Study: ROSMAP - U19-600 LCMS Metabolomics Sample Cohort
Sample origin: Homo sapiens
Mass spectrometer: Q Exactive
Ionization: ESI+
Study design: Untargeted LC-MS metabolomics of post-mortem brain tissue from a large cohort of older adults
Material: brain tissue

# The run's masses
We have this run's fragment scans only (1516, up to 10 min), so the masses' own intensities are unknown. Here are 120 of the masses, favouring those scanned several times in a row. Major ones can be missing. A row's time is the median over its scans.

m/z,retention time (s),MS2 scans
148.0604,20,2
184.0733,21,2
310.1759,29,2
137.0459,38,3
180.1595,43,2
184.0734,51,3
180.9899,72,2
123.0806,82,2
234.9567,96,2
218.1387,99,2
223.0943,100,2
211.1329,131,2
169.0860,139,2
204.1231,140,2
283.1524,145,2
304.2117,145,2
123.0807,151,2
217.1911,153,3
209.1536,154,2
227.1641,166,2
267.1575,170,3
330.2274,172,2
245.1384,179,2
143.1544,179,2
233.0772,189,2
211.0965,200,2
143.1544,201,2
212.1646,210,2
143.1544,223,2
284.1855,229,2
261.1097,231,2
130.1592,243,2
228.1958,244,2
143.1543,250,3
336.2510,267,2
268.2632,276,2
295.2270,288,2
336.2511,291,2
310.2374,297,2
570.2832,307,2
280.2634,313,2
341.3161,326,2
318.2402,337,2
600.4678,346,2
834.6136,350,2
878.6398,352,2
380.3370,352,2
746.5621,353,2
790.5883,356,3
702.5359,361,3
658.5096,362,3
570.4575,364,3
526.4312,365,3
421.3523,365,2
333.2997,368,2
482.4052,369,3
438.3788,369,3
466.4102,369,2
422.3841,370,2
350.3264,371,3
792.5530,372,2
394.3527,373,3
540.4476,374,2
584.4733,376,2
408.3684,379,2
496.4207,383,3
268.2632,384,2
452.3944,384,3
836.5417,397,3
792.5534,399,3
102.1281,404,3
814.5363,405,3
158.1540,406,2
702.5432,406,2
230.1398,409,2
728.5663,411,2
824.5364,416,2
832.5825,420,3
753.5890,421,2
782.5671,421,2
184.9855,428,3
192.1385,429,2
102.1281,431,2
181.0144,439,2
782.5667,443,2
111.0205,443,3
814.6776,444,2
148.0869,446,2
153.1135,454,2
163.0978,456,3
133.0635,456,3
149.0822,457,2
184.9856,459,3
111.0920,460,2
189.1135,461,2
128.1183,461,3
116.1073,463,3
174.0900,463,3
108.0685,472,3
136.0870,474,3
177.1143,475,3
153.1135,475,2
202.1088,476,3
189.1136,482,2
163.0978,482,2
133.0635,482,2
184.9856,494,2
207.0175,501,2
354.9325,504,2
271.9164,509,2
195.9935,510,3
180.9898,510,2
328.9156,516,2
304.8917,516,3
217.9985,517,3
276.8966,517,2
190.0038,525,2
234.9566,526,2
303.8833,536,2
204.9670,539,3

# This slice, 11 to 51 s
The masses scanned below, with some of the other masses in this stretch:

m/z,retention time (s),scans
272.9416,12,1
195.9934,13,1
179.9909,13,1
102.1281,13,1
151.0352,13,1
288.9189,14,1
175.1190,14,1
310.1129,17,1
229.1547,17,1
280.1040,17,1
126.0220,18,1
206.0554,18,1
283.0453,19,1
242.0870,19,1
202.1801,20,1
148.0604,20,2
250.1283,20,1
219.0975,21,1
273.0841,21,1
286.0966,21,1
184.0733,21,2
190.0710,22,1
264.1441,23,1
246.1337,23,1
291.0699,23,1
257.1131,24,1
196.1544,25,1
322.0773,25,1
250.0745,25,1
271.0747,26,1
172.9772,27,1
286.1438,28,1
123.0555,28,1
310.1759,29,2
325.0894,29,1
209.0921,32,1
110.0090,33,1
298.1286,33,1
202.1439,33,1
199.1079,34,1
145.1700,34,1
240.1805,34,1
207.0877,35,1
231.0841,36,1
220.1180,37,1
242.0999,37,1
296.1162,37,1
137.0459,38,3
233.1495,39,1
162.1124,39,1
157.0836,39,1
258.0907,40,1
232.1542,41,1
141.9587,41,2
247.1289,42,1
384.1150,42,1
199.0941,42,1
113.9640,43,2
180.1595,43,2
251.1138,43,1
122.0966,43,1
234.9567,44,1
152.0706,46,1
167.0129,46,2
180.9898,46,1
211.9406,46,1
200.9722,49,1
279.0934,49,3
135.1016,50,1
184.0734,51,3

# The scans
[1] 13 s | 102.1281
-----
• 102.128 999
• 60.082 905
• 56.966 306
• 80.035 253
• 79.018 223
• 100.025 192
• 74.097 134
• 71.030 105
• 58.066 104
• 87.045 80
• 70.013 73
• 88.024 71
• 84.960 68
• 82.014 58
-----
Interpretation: The ion is C6H16N+. (p = 0.96). Likely class: Organonitrogen compounds.
Annotated peaks: 58.066: C3H8N+ loss of C3H8 | 60.082: C3H10N+ loss of C3H6 | 74.097: C4H12N+ loss of C2H4 | 102.128: precursor

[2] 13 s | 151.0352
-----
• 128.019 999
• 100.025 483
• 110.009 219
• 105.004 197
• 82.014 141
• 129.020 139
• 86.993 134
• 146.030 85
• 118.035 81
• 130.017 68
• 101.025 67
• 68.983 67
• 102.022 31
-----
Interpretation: Probably not a sample metabolite as such: magnesium adduct ion, MgC5H7N2O2+. (p = 0.79)

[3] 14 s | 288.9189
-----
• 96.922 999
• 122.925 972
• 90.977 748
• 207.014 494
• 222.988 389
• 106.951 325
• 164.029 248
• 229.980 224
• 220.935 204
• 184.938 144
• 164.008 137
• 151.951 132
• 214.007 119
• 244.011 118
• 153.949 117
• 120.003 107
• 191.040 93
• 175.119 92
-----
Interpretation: Reads as inorganic or metal-containing ion. (p = 0.80)

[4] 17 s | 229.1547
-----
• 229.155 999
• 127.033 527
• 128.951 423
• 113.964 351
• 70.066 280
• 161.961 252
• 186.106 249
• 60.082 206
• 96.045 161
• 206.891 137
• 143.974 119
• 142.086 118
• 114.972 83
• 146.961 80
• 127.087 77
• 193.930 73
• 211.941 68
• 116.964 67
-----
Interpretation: Best ion formula, uncertain: C11H21N2O3+. This scan alone may not settle the call. Much of the strong signal is not assigned to this ion.

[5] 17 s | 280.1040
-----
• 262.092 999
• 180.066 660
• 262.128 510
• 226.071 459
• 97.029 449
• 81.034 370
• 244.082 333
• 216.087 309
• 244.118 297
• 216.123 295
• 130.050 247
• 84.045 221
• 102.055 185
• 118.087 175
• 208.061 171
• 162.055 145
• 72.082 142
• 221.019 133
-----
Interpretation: Best ion formula, uncertain: C10H19N2O5S+. The selected precursor is its M+1 isotope peak. (p = 0.56)

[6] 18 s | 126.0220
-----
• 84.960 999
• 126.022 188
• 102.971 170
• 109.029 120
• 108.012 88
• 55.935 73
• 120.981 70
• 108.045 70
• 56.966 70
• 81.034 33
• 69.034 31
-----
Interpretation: The ion is C2H8NO3S+. Much of the strong signal is not assigned to this ion.

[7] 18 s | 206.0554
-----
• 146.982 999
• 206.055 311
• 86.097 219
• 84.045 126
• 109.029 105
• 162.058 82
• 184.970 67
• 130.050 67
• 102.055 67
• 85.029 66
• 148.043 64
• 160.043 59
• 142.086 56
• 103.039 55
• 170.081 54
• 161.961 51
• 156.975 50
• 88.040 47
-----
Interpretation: [M+Na]+ of C5H14NO4P; best candidate, uncertain: Phosphocholine, C[N+](C)(C)CCOP(=O)([O-])O. (p = 0.57).
Structure candidates for C5H14NO4P [M+Na]+, most likely first: Phosphocholine, C[N+](C)(C)CCOP(=O)([O-])O, p=0.57 | none of these, p=0.43
Annotated peaks: 84.045: C4H6NO+ | 86.097: C5H12N+ loss of H2NaO4P | 146.982: C2H5NaO4P+ loss of C3H9N | 206.055: precursor

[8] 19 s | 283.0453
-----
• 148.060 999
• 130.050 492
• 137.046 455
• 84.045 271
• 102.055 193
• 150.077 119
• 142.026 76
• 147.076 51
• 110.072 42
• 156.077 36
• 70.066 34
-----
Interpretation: Fragments with one fitting formula: 150.077 C6H8N5+, 147.076 C5H11N2O3+, 137.046 C5H5N4O+, 130.050 C5H8NO3+, 102.055 C4H8NO2+.

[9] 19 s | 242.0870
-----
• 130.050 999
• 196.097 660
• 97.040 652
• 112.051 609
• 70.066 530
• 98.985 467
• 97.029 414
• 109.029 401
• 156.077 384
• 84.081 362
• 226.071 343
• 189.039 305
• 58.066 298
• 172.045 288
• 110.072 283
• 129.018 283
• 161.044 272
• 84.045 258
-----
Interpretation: Fragments with one fitting formula: 156.077 C6H10N3O2+, 112.051 C4H6N3O+, 110.072 C5H8N3+, 97.040 C4H5N2O+, 84.081 C5H10N+, 84.045 C4H6NO+.

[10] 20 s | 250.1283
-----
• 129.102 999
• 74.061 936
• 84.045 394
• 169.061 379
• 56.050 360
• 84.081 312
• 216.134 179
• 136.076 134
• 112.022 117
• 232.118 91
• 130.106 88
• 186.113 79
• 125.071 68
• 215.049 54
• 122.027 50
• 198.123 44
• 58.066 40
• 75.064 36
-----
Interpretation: Best ion formula, uncertain: C10H20NO6+. (p = 0.69). Likely class: Carboxylic acids and derivatives.
Structure candidates for C10H19NO6 [M+H]+, most likely first: Conagenin, CC(O)C(C)C(O)C(=O)NC(C)(CO)C(=O)O, p=0.16 | CC(O)C(NC(=O)C(O)C(C)(C)CO)C(=O)O (in silico), p=0.09 | none of these, p=0.75
Annotated peaks: 56.050: C3H6N+ loss of C7H14O6 | 58.066: C3H8N+ loss of C7H12O6 | 74.061: C3H8NO+ loss of C7H12O5 | 84.045: C4H6NO+ loss of C6H14O5 | 84.081: C5H10N+ loss of C5H10O6 | 136.076: C8H10NO+ | 186.113: C9H16NO3+ loss of CH2O2 + H2O | 232.118: C10H18NO5+ loss of H2O

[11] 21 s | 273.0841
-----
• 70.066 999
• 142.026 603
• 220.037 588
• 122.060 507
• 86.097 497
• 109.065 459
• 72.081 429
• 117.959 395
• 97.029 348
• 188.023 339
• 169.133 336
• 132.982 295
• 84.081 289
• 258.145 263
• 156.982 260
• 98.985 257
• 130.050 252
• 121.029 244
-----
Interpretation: Fragments with one fitting formula: 130.050 C5H8NO3+, 122.060 C7H8NO+, 109.065 C7H9O+, 97.029 C5H5O2+, 86.097 C5H12N+, 84.081 C5H10N+.

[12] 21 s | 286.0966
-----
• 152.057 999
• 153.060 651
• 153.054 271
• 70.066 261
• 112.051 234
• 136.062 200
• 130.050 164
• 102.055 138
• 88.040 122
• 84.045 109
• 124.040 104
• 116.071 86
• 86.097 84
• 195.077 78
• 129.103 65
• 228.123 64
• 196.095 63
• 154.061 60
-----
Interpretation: Fragments with one fitting formula: 136.062 C5H6N5+, 130.050 C5H8NO3+, 129.103 C6H13N2O+, 124.040 C6H6NO2+, 116.071 C5H10NO2+, 112.051 C4H6N3O+, 102.055 C4H8NO2+, 88.040 C3H6NO2+, 86.097 C5H12N+, 84.045 C4H6NO+.

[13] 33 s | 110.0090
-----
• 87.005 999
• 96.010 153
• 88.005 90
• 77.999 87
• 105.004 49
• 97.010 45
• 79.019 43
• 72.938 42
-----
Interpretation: Probably not a sample metabolite as such: magnesium adduct ion, MgC3H4NO2+. (p = 0.94)

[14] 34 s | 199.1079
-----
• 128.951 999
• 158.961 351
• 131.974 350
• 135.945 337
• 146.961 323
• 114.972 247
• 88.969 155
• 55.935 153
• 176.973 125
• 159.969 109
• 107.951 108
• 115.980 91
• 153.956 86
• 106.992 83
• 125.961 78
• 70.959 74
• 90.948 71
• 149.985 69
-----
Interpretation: The ion is C9H15N2O3+. This scan alone may not settle the call. Much of the strong signal is not assigned to this ion.

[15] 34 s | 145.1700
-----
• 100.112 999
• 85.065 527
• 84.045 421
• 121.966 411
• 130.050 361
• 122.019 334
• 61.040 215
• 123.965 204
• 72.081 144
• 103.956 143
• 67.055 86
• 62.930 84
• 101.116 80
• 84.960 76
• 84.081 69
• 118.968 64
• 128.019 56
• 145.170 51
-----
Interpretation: Ion C8H21N2+, likely [M+H]+ of C8H20N2; structure open. Much of the strong signal is not assigned to this ion.

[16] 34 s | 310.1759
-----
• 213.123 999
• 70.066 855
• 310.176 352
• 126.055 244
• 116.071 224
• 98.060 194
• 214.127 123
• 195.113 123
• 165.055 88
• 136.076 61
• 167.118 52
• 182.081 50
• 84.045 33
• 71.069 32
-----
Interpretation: Likely Pro-Pro-Pro, O=C(O)C1CCCN1C(=O)C1CCCN1C(=O)C1CCCN1 or a close isomer (C15H23N3O4, [M+H]+). (p = 0.77). Likely class: Polypeptides.
Annotated peaks: 70.066: C4H8N+ | 98.060: C5H8NO+ | 116.071: C5H10NO2+ loss of C10H14N2O2 | 126.055: C6H8NO2+ loss of C9H16N2O2 | 136.076: C8H10NO+ loss of C7H14N2O3 | 165.055: C9H9O3+ loss of C6H15N3O | 167.118: C9H15N2O+ loss of C6H9NO3 | 182.081: C9H12NO3+ loss of C6H12N2O | 195.113: C10H15N2O2+ loss of C5H9NO2 | 213.123: C10H17N2O3+ loss of C5H7NO | 310.176: precursor

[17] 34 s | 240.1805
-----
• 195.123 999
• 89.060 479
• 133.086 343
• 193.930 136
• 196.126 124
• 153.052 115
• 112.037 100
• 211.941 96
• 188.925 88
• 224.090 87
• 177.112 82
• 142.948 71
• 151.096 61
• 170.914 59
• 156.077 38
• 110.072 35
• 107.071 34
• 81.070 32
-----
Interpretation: [M+NH4]+ of C10H22O5; best candidate, uncertain: 3,6,9,12-Tetraoxatetradecan-1-ol, CCOCCOCCOCCOCCO. (p = 0.60). Likely class: Organooxygen compounds.
Structure candidates for C10H22O5 [M+NH4]+, most likely first: 3,6,9,12-Tetraoxatetradecan-1-ol, CCOCCOCCOCCOCCO, p=0.60 | none of these, p=0.40
Annotated peaks: 89.060: C4H9O2+ | 151.096: C6H15O4+ loss of C4H11NO | 177.112: C8H17O4+ | 195.123: C8H19O5+ loss of C2H7N

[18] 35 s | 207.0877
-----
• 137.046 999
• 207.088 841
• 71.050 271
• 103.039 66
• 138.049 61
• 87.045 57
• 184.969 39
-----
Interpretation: Ion C9H11N4O2+, likely [M+H]+ of C9H10N4O2; structure open. (p = 0.82).
Structure candidates for C9H10N4O2 [M+H]+, most likely first: CC(=O)CCn1cnc2c(=O)[nH]cnc21 (in silico), p=0.09 | CC(=O)CCn1cnc2nc[nH]c(=O)c21 (in silico), p=0.05 | 9-(oxolan-2-yl)-1H-purin-6-one, O=c1[nH]cnc2c1ncn2C1CCCO1, p=0.04 | 9-[(Z)-4-hydroxybut-2-enyl]-1H-purin-6-one, O=c1[nH]cnc2c1ncn2CC=CCO, p=0.03 | none of these, p=0.79
Annotated peaks: 71.050: C4H7O+ loss of C5H4N4O | 87.045: C4H7O2+ loss of C5H4N4 | 137.046: C5H5N4O+ loss of C4H6O | 207.088: precursor

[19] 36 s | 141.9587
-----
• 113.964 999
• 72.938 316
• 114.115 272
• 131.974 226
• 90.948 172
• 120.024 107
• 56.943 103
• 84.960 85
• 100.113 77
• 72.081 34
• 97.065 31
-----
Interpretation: Reads as inorganic or metal-containing ion. (p = 0.80)

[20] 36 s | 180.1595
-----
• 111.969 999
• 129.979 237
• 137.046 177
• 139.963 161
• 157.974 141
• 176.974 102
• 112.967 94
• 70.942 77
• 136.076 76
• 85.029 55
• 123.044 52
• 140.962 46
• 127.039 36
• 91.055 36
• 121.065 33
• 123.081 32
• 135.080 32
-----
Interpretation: Reads as inorganic or metal-containing ion. This scan alone may not settle the call. (p = 0.78)

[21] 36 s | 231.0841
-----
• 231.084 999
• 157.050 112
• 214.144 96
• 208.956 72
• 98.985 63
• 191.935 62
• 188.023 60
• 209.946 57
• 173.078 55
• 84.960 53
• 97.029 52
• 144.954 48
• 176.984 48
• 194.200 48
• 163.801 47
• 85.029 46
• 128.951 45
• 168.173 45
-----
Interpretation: Best ion formula, uncertain: C8H16NaO6+. Another ion of the same compound would help confirm this.

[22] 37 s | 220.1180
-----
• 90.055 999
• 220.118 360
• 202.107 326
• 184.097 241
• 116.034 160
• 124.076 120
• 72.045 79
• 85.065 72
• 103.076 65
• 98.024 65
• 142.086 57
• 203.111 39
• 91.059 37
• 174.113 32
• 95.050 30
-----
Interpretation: [M+H]+ of pantothenic acid (C9H17NO5); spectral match. CC(C)(CO)C(O)C(=O)NCCC(=O)O. (Organooxygen compounds).
Annotated peaks: 72.045: C3H6NO+ loss of C6H12O4 | 85.065: C5H9O+ loss of C4H9NO4 | 90.055: C3H8NO2+ loss of C6H10O3 | 95.050: C6H7O+ | 98.024: C4H4NO2+ | 103.076: C5H11O2+ (piece *C(O)C(C)(C)CO) | 116.034: C4H6NO3+ (piece *C(=O)NCCC(=O)O) | 124.076: C7H10NO+ | 142.086: C7H12NO2+ loss of C2H6O3 | 174.113: C8H16NO3+ loss of CH2O2 | 184.097: C9H14NO3+ loss of 2 H2O | 202.107: C9H16NO4+ loss of H2O | 220.118: precursor

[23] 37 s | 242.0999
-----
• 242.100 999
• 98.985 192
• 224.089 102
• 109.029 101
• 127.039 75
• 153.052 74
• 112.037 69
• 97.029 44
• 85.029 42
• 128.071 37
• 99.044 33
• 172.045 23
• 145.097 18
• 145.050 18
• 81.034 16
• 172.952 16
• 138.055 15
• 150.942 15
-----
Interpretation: Elutes with scan 22, and the two masses fit one molecule, C9H17NO5, as [M+H]+ there and [M+Na]+ here. Likely pantothenic acid, CC(C)(CO)C(O)C(=O)NCCC(=O)O (C9H17NO5, [M+Na]+). (p = 0.78).
Structure candidates for C9H17NO5 [M+Na]+, most likely first: pantothenic acid, CC(C)(CO)C(O)C(=O)NCCC(=O)O, p=0.78 | none of these, p=0.22
Annotated peaks: 81.034: C5H5O+ | 85.029: C4H5O2+ loss of C5H12NNaO3 | 97.029: C5H5O2+ | 99.044: C5H7O2+ loss of C4H10NNaO3 | 109.029: C6H5O2+ | 112.037: C3H7NNaO2+ loss of C6H10O3 | 127.039: C6H7O3+ | 128.071: C6H10NO2+ loss of C3H7NaO3 | 138.055: C7H8NO2+ | 145.050: C6H9O4+ loss of C3H8NNaO | 153.052: C6H10NaO3+ loss of C3H7NO2 | 224.089: C9H15NNaO4+ loss of H2O | 242.100: precursor

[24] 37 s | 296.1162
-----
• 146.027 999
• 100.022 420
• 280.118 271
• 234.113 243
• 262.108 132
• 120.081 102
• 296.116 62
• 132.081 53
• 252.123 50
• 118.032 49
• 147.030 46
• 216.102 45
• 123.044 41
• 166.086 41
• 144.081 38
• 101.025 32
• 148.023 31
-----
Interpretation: Fragments with one fitting formula: 132.081 C9H10N+, 120.081 C8H10N+. Ranked ion formulas (unconfirmed): C11H22NO6S+, score 0.15.

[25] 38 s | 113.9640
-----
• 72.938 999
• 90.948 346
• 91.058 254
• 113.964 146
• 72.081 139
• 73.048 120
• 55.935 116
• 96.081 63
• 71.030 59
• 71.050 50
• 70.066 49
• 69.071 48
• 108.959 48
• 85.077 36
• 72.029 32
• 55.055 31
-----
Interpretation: Probably not a sample metabolite as such: iron adduct ion, FeC2H4NO+. (p = 0.97)

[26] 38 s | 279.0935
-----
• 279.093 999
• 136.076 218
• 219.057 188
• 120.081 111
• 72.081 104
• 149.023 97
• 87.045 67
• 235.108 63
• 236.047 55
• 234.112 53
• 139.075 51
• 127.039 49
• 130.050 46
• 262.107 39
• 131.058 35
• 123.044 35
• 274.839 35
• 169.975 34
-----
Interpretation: Fragments with one fitting formula: 136.076 C8H10NO+, 130.050 C5H8NO3+, 127.039 C6H7O3+, 123.044 C7H7O2+, 120.081 C8H10N+, 72.081 C4H10N+.

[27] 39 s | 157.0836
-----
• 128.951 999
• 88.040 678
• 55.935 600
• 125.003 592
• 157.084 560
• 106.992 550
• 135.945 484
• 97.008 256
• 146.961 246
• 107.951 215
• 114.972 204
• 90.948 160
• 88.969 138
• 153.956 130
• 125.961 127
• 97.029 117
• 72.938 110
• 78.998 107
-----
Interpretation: The ion is C6H14NaO3+. Another ion of the same compound would help confirm this. Much of the strong signal is not assigned to this ion.

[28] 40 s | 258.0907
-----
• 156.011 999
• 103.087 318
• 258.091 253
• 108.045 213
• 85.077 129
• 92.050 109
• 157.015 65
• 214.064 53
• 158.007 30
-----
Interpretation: Ion C10H16N3O3S+, likely [M+H]+ of C10H15N3O3S; structure open. (p = 0.99). Likely class: Benzene and substituted derivatives.
Annotated peaks: 85.077: C4H9N2+ loss of C6H7NO3S | 92.050: C6H6N+ loss of C4H10N2O3S | 103.087: C4H11N2O+ loss of C6H5NO2S | 108.045: C6H6NO+ loss of C4H10N2O2S | 156.011: C6H6NO2S+ loss of C4H10N2O | 214.064: C8H12N3O2S+ loss of C2H4O | 258.091: precursor

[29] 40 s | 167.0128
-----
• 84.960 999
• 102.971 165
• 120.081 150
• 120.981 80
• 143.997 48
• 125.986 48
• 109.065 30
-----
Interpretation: Probably not a sample metabolite as such: calcium adduct ion, CaC5H7N2O2+. (p = 0.86)

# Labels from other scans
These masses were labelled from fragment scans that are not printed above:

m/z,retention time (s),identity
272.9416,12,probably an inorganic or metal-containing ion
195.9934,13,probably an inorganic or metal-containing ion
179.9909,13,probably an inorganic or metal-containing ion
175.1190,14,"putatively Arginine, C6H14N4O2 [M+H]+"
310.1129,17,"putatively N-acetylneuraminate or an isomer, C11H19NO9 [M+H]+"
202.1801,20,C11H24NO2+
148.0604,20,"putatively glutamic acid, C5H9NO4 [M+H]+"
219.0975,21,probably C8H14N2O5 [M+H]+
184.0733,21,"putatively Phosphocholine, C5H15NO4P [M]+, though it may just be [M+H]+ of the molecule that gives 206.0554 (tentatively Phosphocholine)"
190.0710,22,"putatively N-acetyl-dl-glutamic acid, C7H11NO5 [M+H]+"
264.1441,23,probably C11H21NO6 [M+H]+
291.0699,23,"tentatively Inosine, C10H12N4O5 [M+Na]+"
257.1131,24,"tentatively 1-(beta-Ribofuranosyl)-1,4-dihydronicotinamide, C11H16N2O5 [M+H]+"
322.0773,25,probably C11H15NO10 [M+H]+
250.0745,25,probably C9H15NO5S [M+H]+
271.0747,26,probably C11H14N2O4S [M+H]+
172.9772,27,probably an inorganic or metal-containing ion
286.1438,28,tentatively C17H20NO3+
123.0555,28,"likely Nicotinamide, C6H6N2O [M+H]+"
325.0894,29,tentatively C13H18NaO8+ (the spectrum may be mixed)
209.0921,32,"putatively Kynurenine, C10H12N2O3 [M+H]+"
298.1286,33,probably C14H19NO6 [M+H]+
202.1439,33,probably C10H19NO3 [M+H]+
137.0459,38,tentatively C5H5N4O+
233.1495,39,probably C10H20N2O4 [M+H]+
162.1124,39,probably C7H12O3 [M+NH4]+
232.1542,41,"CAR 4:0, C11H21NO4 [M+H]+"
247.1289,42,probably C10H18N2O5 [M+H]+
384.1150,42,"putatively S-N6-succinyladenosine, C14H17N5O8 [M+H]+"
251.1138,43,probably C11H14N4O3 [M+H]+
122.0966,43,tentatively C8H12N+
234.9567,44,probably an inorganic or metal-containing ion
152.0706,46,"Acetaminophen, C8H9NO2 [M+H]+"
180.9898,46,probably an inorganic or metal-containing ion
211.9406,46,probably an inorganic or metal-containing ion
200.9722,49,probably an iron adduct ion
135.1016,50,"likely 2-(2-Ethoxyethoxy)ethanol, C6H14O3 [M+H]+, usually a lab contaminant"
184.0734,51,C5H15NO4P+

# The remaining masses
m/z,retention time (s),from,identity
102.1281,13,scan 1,C6H16N+
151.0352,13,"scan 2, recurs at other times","probably a magnesium adduct ion (perhaps background, or a peak's tail)"
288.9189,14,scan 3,probably an inorganic or metal-containing ion
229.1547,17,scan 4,tentatively C11H21N2O3+ (the spectrum may be mixed)
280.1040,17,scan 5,perhaps an isotope peak of C10H19N2O5S+
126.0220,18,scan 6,probably C2H8NO3S+ (the spectrum may be mixed)
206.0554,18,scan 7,"tentatively Phosphocholine, C5H14NO4P [M+Na]+"
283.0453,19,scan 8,not assigned
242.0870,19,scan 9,not assigned
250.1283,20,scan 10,tentatively C10H20NO6+
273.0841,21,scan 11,not assigned
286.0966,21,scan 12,not assigned
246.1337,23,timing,probably [M+H-H2O]+ of the molecule that gives 264.1441 (C11H21NO6)
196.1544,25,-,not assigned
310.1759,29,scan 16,"likely Pro-Pro-Pro or an isomer, C15H23N3O4 [M+H]+"
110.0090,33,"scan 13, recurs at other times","probably a magnesium adduct ion (perhaps background, or a peak's tail)"
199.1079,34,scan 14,probably C9H15N2O3+ (the spectrum may be mixed)
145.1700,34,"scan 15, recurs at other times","probably C8H20N2 [M+H]+ (the spectrum may be mixed) (perhaps background, or a peak's tail)"
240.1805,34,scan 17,"tentatively 3,6,9,12-Tetraoxatetradecan-1-ol, C10H22O5 [M+NH4]+, usually a lab contaminant"
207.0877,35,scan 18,probably C9H10N4O2 [M+H]+
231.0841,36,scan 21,tentatively C8H16NaO6+
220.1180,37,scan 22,"putatively pantothenic acid, C9H17NO5 [M+H]+"
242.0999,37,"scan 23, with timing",probably [M+Na]+ of the molecule that gives 220.1180 (putatively pantothenic acid)
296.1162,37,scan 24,not assigned
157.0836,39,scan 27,probably C6H14NaO3+ (the spectrum may be mixed)
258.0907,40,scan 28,probably C10H15N3O3S [M+H]+
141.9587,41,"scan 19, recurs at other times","probably an inorganic or metal-containing ion (perhaps background, or a peak's tail)"
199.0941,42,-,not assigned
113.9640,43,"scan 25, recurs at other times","probably an iron adduct ion (perhaps background, or a peak's tail)"
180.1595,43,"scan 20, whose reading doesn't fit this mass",not assigned
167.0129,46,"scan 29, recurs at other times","probably a calcium adduct ion (perhaps background, or a peak's tail)"
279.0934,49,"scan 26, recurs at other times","not assigned (perhaps background, or a peak's tail)"

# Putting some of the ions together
- At 23 s, 2 masses probably come from one molecule, C11H21NO6: 264.1441 [M+H]+ and 246.1337 [M+H-H2O]+.
- At 37 s, 2 masses probably come from one molecule, putatively pantothenic acid (C9H17NO5): 220.1180 [M+H]+ and 242.0999 [M+Na]+.